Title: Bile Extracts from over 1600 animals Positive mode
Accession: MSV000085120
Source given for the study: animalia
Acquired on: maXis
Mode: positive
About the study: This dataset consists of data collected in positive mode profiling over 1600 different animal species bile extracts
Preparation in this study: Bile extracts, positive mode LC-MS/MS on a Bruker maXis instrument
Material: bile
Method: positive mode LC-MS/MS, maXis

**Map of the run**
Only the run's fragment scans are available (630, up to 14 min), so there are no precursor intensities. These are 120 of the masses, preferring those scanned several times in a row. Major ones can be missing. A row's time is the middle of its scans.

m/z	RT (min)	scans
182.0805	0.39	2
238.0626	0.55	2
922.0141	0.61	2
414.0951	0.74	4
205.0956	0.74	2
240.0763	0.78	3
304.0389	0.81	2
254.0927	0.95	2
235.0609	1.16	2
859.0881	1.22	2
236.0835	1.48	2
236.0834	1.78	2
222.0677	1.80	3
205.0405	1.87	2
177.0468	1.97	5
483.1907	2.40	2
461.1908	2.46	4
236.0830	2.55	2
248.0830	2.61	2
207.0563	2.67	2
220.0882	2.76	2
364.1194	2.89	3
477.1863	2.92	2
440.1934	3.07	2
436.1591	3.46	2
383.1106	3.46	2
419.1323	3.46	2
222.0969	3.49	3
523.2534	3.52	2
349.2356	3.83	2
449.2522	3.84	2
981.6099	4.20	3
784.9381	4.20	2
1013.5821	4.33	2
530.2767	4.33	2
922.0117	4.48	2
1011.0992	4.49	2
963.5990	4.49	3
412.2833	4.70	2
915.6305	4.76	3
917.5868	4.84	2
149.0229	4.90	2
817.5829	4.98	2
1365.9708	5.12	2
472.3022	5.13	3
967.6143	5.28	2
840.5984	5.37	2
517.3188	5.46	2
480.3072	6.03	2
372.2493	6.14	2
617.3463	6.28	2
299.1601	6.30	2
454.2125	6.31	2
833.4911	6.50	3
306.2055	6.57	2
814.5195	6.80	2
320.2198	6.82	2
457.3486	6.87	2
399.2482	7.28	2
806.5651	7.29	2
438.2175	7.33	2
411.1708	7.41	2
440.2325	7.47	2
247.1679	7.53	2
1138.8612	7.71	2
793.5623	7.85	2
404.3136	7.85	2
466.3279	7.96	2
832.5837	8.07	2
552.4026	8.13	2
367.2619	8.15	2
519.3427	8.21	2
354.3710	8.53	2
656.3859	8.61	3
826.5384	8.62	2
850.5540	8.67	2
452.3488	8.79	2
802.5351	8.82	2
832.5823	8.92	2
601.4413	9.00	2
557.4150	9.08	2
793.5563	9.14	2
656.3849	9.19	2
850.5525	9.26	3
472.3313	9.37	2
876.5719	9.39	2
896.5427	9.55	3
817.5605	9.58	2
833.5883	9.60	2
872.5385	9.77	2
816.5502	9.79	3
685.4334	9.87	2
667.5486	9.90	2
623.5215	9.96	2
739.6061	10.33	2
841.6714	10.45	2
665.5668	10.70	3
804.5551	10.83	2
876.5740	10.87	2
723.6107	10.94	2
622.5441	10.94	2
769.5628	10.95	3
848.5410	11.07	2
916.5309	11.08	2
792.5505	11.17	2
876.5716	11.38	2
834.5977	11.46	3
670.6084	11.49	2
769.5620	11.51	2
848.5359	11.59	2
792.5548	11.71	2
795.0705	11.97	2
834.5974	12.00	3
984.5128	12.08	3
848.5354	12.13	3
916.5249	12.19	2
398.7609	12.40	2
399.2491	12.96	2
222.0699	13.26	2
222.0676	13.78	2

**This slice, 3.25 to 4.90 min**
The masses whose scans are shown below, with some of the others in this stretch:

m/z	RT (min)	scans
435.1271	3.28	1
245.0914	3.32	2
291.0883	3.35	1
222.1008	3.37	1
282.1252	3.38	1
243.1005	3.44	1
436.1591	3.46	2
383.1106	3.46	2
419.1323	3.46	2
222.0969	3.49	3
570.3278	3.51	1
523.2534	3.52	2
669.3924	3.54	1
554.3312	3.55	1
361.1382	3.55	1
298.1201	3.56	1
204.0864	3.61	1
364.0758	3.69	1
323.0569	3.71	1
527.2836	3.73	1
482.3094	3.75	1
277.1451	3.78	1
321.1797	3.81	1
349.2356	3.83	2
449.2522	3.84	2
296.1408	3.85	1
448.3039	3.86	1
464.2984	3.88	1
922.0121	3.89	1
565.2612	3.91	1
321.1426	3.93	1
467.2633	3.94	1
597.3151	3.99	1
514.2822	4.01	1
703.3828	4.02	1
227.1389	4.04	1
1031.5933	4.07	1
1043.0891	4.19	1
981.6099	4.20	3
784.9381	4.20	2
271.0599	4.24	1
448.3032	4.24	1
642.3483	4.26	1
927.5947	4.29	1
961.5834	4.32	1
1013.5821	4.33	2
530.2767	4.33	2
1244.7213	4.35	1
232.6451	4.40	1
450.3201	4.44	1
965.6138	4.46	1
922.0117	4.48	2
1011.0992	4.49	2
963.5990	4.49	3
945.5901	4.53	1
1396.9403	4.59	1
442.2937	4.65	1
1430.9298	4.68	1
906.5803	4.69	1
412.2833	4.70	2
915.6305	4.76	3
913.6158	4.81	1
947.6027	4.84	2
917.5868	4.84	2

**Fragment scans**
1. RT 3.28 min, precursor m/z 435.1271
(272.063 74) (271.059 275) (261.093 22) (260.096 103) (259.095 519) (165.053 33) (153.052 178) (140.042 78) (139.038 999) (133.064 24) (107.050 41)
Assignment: Likely formula C21H22O10 ([M+H]+, ion C21H23O10+).
Peak assignments:
  271.059: C15H11O5+
  259.095: C15H15O4+
  139.038: C7H7O3+
  107.050: C7H7O+

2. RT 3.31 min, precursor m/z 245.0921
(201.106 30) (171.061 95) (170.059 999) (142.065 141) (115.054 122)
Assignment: Likely formula C13H12N2O3 ([M+H]+, ion C13H13N2O3+). Likely class: Carboxylic acids and derivatives.
Peak assignments:
  170.059: C11H8NO+ (C2H5NO2 lost)
  142.065: C10H8N+
  115.054: C9H7+

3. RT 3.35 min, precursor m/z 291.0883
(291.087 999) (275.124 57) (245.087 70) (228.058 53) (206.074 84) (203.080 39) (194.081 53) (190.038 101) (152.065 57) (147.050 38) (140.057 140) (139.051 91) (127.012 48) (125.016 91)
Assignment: Tentative formulas, best first: C13H15N4O2S+ 0.10.

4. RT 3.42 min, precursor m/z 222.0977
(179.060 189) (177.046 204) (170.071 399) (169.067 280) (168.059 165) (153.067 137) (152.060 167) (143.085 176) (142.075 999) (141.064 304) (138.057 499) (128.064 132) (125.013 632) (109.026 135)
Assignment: Ion formula probably C8H16NO6+. This scan alone may not settle the call. Much of the strong signal is not assigned to this ion.

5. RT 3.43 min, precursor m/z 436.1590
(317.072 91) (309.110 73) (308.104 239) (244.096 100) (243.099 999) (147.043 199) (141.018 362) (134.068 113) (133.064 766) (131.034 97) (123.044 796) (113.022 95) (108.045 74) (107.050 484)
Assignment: Likely formula C21H22O9 ([M+NH4]+, ion C21H26NO9+). Likely class: Isoflavonoids.
Peak assignments:
  244.096: C14H14NO3+
  243.099: C15H15O3+
  147.043: C9H7O2+
  141.018: C6H5O4+
  133.064: C9H9O+
  131.034: C5H7O4+
  123.044: C7H7O2+
  113.022: C5H5O3+
Structure candidates for C21H22O9 [M+NH4]+, most likely first:
  Equol 7-O-glucuronide, O=C(O)C1OC(Oc2ccc3c(c2)OCC(c2ccc(O)cc2)C3)C(O)C(O)C1O: 26%
  Equol 4'-O-glucuronide, O=C(O)C1OC(Oc2ccc(C3COc4cc(O)ccc4C3)cc2)C(O)C(O)C1O: 9%
  none of these: 65%

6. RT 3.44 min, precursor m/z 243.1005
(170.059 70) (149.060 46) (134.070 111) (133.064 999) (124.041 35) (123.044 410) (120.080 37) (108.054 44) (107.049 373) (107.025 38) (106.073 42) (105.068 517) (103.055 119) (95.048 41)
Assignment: Ion formula C15H15O3+; adduct and structure open. Likely class: Isoflavonoids.
Peak assignments:
  149.060: C9H9O2+ (C6H6O lost)
  133.064: C9H9O+
  123.044: C7H7O2+
  107.049: C7H7O+
  105.068: C8H9+
  95.048: C6H7O+

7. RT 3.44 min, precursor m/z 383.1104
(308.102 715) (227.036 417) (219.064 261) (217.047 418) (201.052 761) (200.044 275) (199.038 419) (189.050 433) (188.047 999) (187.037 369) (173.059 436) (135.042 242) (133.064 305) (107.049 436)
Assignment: Likely formula C21H18O7 ([M+H]+, ion C21H19O7+).
Peak assignments:
  219.064: C12H11O4+
  201.052: C12H9O3+
  199.038: C12H7O3+
  187.037: C11H7O3+
  173.059: C11H9O2+
  133.064: C9H9O+
  107.049: C7H7O+

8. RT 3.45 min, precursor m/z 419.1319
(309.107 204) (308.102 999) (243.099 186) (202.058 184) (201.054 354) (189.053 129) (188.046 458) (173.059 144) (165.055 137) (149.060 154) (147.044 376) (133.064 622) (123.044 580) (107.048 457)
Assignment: Elutes with scan 5, and the two masses fit one molecule, C21H22O9, as [M+NH4]+ there and [M+H]+ here. That would make the ion C21H23O9+.
Peak assignments:
  201.054: C12H9O3+
  189.053: C11H9O3+
  173.059: C11H9O2+
  165.055: C9H9O3+
  149.060: C9H9O2+
  147.044: C9H7O2+
  133.064: C9H9O+
  123.044: C7H7O2+
  107.048: C7H7O+
Structure candidates for C21H22O9 [M+H]+, most likely first:
  Equol 7-O-glucuronide, O=C(O)C1OC(Oc2ccc3c(c2)OCC(c2ccc(O)cc2)C3)C(O)C(O)C1O: 48%
  Equol 4'-O-glucuronide, O=C(O)C1OC(Oc2ccc(C3COc4cc(O)ccc4C3)cc2)C(O)C(O)C1O: 11%
  none of these: 41%

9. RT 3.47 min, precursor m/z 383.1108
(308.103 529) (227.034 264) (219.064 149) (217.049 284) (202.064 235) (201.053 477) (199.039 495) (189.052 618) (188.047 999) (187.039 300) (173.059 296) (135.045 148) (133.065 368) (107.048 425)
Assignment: Likely formula C21H18O7 ([M+H]+, ion C21H19O7+).
Peak assignments:
  227.034: C13H7O4+
  219.064: C12H11O4+
  217.049: C12H9O4+
  201.053: C12H9O3+
  199.039: C12H7O3+
  187.039: C11H7O3+
  173.059: C11H9O2+
  135.045: C8H7O2+
  133.065: C9H9O+
  107.048: C7H7O+

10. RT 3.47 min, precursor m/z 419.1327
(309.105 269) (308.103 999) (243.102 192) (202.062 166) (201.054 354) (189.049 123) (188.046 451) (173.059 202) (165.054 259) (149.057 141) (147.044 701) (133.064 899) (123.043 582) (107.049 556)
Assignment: Elutes with scan 5, and the two masses fit one molecule, C21H22O9, as [M+NH4]+ there and [M+H]+ here. So this ion is probably C21H23O9+.
Peak assignments:
  243.102: C15H15O3+
  201.054: C12H9O3+
  173.059: C11H9O2+
  165.054: C9H9O3+
  147.044: C9H7O2+
  133.064: C9H9O+
  123.043: C7H7O2+
  107.049: C7H7O+
Structure candidates for C21H22O9 [M+H]+, most likely first:
  Equol 7-O-glucuronide, O=C(O)C1OC(Oc2ccc3c(c2)OCC(c2ccc(O)cc2)C3)C(O)C(O)C1O: 48%
  Equol 4'-O-glucuronide, O=C(O)C1OC(Oc2ccc(C3COc4cc(O)ccc4C3)cc2)C(O)C(O)C1O: 11%
  none of these: 41%

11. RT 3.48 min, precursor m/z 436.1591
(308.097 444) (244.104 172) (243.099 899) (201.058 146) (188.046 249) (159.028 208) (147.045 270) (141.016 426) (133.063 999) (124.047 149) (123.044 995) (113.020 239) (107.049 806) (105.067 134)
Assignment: Ion formula C21H26NO9+; adduct and structure open. Likely class: Isoflavonoids.
Peak assignments:
  308.097: C11H18NO9+
  243.099: C15H15O3+
  159.028: C6H7O5+
  147.045: C9H7O2+
  123.044: C7H7O2+
  107.049: C7H7O+

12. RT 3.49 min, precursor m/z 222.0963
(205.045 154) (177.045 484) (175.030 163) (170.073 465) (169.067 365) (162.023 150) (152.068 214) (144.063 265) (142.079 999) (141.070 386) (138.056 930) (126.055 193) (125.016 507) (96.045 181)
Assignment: Ion formula C8H16NO6+; adduct and structure open. This scan alone may not settle the call. Much of the strong signal is not assigned to this ion.

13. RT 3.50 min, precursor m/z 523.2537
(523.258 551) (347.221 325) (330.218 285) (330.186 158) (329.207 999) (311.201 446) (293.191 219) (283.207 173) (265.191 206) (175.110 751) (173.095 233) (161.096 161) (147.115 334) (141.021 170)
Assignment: Precursor loses C6H8O6 to 347.221.

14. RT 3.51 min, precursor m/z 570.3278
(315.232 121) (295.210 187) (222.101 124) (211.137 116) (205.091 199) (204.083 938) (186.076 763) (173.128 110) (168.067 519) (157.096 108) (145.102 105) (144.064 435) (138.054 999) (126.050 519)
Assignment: No confident match or formula.

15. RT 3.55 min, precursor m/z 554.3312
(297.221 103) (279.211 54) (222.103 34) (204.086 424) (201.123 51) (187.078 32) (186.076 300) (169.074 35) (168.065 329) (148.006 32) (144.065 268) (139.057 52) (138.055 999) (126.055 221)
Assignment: Ion formula C29H48NO9+; adduct and structure open.
Peak assignments:
  297.221: C21H29O+
  279.211: C21H27+
  204.086: C8H14NO5+
  186.076: C8H12NO4+
  168.065: C8H10NO3+
  144.065: C6H10NO3+
  138.055: C7H8NO2+
  126.055: C6H8NO2+

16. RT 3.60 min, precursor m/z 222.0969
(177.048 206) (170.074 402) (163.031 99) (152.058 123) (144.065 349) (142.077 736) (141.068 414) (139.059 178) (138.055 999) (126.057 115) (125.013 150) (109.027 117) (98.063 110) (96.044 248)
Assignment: Tentatively N-acetylglucosamine, CC(=O)NC1C(O)OC(CO)C(O)C1O or a related isomer (C8H15NO6, [M+H]+). Much of the strong signal is not assigned to this ion.

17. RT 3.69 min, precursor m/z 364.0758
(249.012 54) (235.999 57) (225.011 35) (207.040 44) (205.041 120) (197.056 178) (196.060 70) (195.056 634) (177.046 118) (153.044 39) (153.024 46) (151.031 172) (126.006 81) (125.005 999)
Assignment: C16H15FN3O4S+ fits the precursor's mass; [M+H]+ of C16H14FN3O4S. Structure not assigned.
Peak assignments:
  235.999: C10H6NO4S+
  197.056: C8H9N2O4+
  195.056: C9H8FN2O2+
  177.046: C9H6FN2O+
  125.005: C6H5OS+

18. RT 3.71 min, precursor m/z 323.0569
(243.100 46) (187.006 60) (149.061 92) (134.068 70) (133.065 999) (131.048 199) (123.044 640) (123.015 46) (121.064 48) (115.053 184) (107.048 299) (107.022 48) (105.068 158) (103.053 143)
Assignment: Likely formula C15H14O6S ([M+H]+, ion C15H15O6S+).
Peak assignments:
  243.100: C15H15O3+ (SO3 lost)
  187.006: C7H7O4S+
  149.061: C9H9O2+
  133.065: C9H9O+
  131.048: C9H7O+
  123.044: C7H7O2+
  121.064: C8H9O+
  115.053: C9H7+
  107.048: C7H7O+
  105.068: C8H9+
  103.053: C8H7+
Structure candidates for C15H14O6S [M+H]+, most likely first:
  O=S(=O)(O)Oc1ccc(C2COc3cc(O)ccc3C2)cc1: 31%
  none of these: 69%

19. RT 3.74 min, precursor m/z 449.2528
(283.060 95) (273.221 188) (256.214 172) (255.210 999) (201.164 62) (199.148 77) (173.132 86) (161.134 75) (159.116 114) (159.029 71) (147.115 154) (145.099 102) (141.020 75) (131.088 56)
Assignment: [M+H-H2O]+ of C25H38O8; probably Androsterone glucuronide, CC12CCC3C(CCC4CC(OC5OC(C(=O)O)C(O)C(O)C5O)CCC43C)C1CCC2=O or a near isomer. This scan alone may not settle the call.
Peak assignments:
  273.221: C19H29O+
  255.210: C19H27+
  201.164: C15H21+
  199.148: C15H19+
  173.132: C13H17+
  159.116: C12H15+
  159.029: C6H7O5+
  145.099: C11H13+
Structure candidates for C25H38O8 [M+H-H2O]+, most likely first:
  Androsterone glucuronide, CC12CCC3C(CCC4CC(OC5OC(C(=O)O)C(O)C(O)C5O)CCC43C)C1CCC2=O: 47%
  CC12CCC3C(CCC4CC(OC(=O)C(O)C(O)C(O)C(O)C=O)CCC43C)C1CCC2=O: 4%
  5alpha-dihydrotestosterone 17-O-(beta-glucuronate), CC12CCC(=O)CC1CCC1C2CCC2(C)C(OC3OC(C(=O)O)C(O)C(O)C3O)CCC12: 4%
  none of these: 45%

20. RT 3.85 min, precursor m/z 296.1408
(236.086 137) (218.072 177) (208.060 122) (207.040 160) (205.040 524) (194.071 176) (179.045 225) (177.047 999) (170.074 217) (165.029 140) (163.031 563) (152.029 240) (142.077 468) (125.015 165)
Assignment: Ion formula probably C16H23ClNO2+.
Peak assignments:
  218.072: C13H13ClN+
  194.071: C11H13ClN+
  177.047: C11H10Cl+
  163.031: C10H8Cl+
  125.015: C7H6Cl+

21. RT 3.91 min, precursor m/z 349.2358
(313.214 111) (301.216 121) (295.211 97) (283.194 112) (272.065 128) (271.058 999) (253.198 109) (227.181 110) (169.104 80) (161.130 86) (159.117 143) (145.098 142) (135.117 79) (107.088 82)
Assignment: Likely formula C21H32O4 ([M+H]+, ion C21H33O4+). Much of the strong signal is not assigned to this ion.

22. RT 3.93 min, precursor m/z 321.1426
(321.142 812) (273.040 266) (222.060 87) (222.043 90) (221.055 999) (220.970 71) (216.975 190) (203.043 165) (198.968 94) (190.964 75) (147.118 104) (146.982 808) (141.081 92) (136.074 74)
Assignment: [M+Na]+ of C12H27O6P, probably Bis(2-butoxyethyl) hydrogen phosphate, CCCCOCCOP(=O)(O)OCCOCCCC. Likely class: Organic phosphoric acids and derivatives.
Peak assignments:
  321.142: precursor
  221.055: C6H15NaO5P+
  203.043: C6H13NaO4P+
  147.118: C11H15+
  146.982: C2H5NaO4P+
Structure candidates for C12H27O6P [M+Na]+, most likely first:
  Bis(2-butoxyethyl) hydrogen phosphate, CCCCOCCOP(=O)(O)OCCOCCCC: 80%
  none of these: 20%

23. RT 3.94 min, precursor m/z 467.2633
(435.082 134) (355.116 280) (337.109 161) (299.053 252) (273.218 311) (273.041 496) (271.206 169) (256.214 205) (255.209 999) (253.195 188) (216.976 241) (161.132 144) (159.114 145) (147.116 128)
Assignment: Tentatively Androsterone glucuronide, CC12CCC3C(CCC4CC(OC5OC(C(=O)O)C(O)C(O)C5O)CCC43C)C1CCC2=O or a related isomer (C25H38O8, [M+H]+).
Peak assignments:
  273.218: C19H29O+
  271.206: C19H27O+
  255.209: C19H27+
  253.195: C19H25+
  161.132: C12H17+
  147.116: C11H15+
Structure candidates for C25H38O8 [M+H]+, most likely first:
  Androsterone glucuronide, CC12CCC3C(CCC4CC(OC5OC(C(=O)O)C(O)C(O)C5O)CCC43C)C1CCC2=O: 38%
  CC12CCC3C(CCC4CC(OC(=O)C5OC(O)C(O)C(O)C5O)CCC43C)C1CCC2=O: 4%
  none of these: 58%

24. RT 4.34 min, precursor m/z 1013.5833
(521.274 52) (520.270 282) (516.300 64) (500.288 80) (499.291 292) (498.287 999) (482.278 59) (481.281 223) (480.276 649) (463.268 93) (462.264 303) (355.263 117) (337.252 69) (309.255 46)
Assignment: Ion formula probably C52H89N2O13S2+. Another ion of the same compound would help confirm this.

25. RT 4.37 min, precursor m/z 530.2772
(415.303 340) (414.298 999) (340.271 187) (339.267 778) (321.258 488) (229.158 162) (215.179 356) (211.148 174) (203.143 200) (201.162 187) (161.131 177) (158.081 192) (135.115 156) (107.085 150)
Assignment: [M+H]+ of C26H43NO8S; best candidate, uncertain: glycodeoxycholic acid 3-sulfate, CC(CCC(=O)NCC(=O)O)C1CCC2C3CCC4CC(OS(=O)(=O)O)CCC4(C)C3CC(O)C12C. Likely class: Steroids and steroid derivatives.
Peak assignments:
  339.267: C24H35O+
  229.158: C16H21O+
  215.179: C16H23+
  211.148: C16H19+
  203.143: C14H19O+
  201.162: C15H21+
  161.131: C12H17+
  158.081: C7H12NO3+
  135.115: C10H15+
  107.085: C8H11+
Structure candidates for C26H43NO8S [M+H]+, most likely first:
  glycodeoxycholic acid 3-sulfate, CC(CCC(=O)NCC(=O)O)C1CCC2C3CCC4CC(OS(=O)(=O)O)CCC4(C)C3CC(O)C12C: 55%
  CC(CCC(=O)NCC(=O)O)C1CCC2C3C(O)CC4CC(OS(=O)(=O)O)CCC4(C)C3CCC12C: 9%
  glycochenodeoxycholic acid 7-sulfate, CC(CCC(=O)NCC(=O)O)C1CCC2C3C(OS(=O)(=O)O)CC4CC(O)CCC4(C)C3CCC12C: 5%
  none of these: 31%

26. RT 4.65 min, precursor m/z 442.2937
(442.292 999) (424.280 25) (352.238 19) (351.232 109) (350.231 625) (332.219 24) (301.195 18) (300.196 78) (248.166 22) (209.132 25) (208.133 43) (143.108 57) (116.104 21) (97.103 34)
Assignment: Likely formula C27H39NO4 ([M+H]+, ion C27H40NO4+). This scan alone may not settle the call.
Peak assignments:
  442.292: precursor
  351.232: C24H31O2+ (C3H9NO2 lost)
  350.231: C20H32NO4+ (C7H8 lost)
  300.196: C19H26NO2+
  208.133: C12H18NO2+

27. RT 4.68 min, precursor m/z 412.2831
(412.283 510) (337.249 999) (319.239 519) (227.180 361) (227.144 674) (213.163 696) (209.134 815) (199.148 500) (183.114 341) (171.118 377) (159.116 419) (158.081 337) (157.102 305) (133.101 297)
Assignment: Likely formula C26H41NO5 ([M+H-2H2O]+, ion C26H38NO3+). Likely class: Steroids and steroid derivatives.
Peak assignments:
  412.283: precursor
  337.249: C24H33O+ (C2H5NO2 lost)
  319.239: C24H31+ (C2H7NO3 lost)
  227.180: C17H23+
  213.163: C16H21+
  199.148: C15H19+
  159.116: C12H15+
  158.081: C7H12NO3+
  157.102: C12H13+
  133.101: C10H13+

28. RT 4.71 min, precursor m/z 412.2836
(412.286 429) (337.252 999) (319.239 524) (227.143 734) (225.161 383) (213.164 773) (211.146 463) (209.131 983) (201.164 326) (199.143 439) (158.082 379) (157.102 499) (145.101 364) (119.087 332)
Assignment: Likely formula C26H41NO5 ([M+H-2H2O]+, ion C26H38NO3+). Likely class: Steroids and steroid derivatives.
Peak assignments:
  412.286: precursor
  337.252: C24H33O+ (C2H5NO2 lost)
  319.239: C24H31+ (C2H7NO3 lost)
  227.143: C16H19O+
  225.161: C17H21+
  213.164: C16H21+
  211.146: C16H19+
  209.131: C16H17+
  201.164: C15H21+
  158.082: C7H12NO3+
  145.101: C11H13+

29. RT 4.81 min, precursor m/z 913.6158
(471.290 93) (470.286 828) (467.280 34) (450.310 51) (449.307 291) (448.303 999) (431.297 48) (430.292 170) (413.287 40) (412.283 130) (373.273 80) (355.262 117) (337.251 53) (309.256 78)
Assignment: Ion formula probably C52H85N2O11+. This scan alone may not settle the call.
Peak assignments:
  448.303: C26H42NO5+
  430.292: C26H40NO4+
  412.283: C26H38NO3+
  373.273: C24H37O3+
  355.262: C24H35O2+
  337.251: C24H33O+
  309.256: C23H33+
Structure candidates for C52H84N2O11 [M+H]+, most likely first:
  CC(CCC(=O)NCC(=O)OC1CCC2(C)C(C1)CC(O)C1C2CC(O)C2(C)C(C(C)CCC(=O)NCC(=O)O)CCC12)C1CCC2C3C(O)CC4CC(O)CCC4(C)C3CC(O)C12C: 25%
  CC(CCC(=O)NCC(=O)OC1CC2C(C(O)CC3CC(O)CCC32C)C2CCC(C(C)CCC(=O)C(N)C(=O)O)C12C)C1CCC2C3C(O)CC4CC(O)CCC4(C)C3CC(O)C12C: 6%
  none of these: 69%

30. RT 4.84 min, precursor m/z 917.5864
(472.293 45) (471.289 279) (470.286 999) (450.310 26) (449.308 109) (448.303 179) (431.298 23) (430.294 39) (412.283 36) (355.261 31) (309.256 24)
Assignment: Ion formula probably C52H82N2NaO10+.
Peak assignments:
  449.308: C23H45O8+

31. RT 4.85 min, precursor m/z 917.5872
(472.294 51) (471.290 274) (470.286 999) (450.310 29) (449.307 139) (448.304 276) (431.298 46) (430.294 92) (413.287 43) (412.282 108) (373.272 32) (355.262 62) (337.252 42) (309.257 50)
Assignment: Ion formula probably C52H82N2NaO10+.
Peak assignments:
  309.257: C23H33+

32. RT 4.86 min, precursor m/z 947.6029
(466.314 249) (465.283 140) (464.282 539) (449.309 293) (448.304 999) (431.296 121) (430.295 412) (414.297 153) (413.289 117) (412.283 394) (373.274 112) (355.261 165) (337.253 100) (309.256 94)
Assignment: Ion formula probably C52H87N2O11S+.
Peak assignments:
  412.283: C26H38NO3+
  355.261: C24H35O2+
  309.256: C23H33+
Structure candidates for C52H86N2O11S [M+H]+, most likely first:
  CC(CCC(=O)NCCS(=O)(=O)O)C1CCC2C3C(O)CC4CC(OC(=O)CNC(=O)CCC(C)C5CCC6C7C(O)CC8CC(O)CCC8(C)C7CC(O)C56C)CCC4(C)C3CCC12C: 47%
  none of these: 53%

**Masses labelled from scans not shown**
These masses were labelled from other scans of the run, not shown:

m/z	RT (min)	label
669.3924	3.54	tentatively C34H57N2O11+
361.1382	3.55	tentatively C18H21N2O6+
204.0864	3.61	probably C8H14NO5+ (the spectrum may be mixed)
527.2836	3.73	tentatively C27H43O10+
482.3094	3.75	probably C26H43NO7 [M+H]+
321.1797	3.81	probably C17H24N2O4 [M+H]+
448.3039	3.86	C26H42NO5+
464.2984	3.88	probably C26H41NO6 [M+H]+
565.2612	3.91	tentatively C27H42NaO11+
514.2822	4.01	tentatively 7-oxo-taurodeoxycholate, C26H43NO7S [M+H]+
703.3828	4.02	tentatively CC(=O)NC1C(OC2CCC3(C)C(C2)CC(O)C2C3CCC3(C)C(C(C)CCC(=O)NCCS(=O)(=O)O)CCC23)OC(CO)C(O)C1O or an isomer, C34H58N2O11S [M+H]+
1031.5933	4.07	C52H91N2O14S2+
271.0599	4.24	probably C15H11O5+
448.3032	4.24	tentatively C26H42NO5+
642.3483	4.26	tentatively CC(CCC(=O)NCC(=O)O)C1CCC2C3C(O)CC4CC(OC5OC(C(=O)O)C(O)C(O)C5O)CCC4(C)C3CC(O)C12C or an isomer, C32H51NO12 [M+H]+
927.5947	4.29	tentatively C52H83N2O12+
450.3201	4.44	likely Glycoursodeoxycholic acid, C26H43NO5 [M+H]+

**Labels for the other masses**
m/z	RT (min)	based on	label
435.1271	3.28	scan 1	probably C21H22O10 [M+H]+
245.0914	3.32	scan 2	probably C13H12N2O3 [M+H]+
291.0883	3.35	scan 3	unknown
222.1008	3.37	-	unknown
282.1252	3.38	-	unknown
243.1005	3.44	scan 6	C15H15O3+
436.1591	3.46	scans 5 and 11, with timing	probably [M+NH4]+ of the molecule that gives 419.1323 (C21H22O9)
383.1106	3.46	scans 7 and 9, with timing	probably [M+H-2H2O]+ of the molecule that gives 419.1323 (C21H22O9)
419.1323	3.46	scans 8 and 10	probably C21H22O9 [M+H]+
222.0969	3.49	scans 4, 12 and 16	tentatively N-acetylglucosamine or an isomer, C8H15NO6 [M+H]+ (the spectrum may be mixed)
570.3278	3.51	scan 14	unknown
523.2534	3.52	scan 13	unknown
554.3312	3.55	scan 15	C29H48NO9+
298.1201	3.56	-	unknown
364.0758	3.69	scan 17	probably C16H14FN3O4S [M+H]+
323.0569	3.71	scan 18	probably C15H14O6S [M+H]+
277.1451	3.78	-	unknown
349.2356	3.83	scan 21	probably C21H32O4 [M+H]+ (the spectrum may be mixed)
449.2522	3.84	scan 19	likely Androsterone glucuronide or an isomer, C25H38O8 [M+H-H2O]+
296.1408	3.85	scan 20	tentatively C16H23ClNO2+
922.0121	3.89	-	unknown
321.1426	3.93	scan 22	likely Bis(2-butoxyethyl) hydrogen phosphate, C12H27O6P [M+Na]+, usually a lab contaminant
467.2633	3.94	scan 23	tentatively Androsterone glucuronide or an isomer, C25H38O8 [M+H]+
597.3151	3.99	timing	probably [2M+H]+ of the molecule that gives 321.1426 (likely Bis(2-butoxyethyl) hydrogen phosphate), usually a lab contaminant
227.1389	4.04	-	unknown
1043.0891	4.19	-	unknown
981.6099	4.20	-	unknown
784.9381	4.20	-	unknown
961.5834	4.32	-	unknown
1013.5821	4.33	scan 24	tentatively C52H89N2O13S2+
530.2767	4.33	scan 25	tentatively glycodeoxycholic acid 3-sulfate, C26H43NO8S [M+H]+
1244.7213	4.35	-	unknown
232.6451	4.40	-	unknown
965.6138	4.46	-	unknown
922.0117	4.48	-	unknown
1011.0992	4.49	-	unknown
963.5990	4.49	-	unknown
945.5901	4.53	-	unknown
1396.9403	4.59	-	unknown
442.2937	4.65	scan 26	probably C27H39NO4 [M+H]+
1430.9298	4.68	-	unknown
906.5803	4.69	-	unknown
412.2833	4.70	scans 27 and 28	probably C26H41NO5 [M+H-2H2O]+
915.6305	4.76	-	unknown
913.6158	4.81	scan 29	tentatively C52H85N2O11+
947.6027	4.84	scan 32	tentatively C52H87N2O11S+
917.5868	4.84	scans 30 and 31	tentatively C52H82N2NaO10+

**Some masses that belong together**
- At 3.46 min, 3 masses probably come from one molecule, C21H22O9: 419.1323 [M+H]+, 436.1591 [M+NH4]+ and 383.1106 [M+H-2H2O]+.
- At 3.93 min, 2 masses probably come from one molecule, likely Bis(2-butoxyethyl) hydrogen phosphate (C12H27O6P), usually a lab contaminant: 321.1426 [M+Na]+ and 597.3151 [2M+H]+.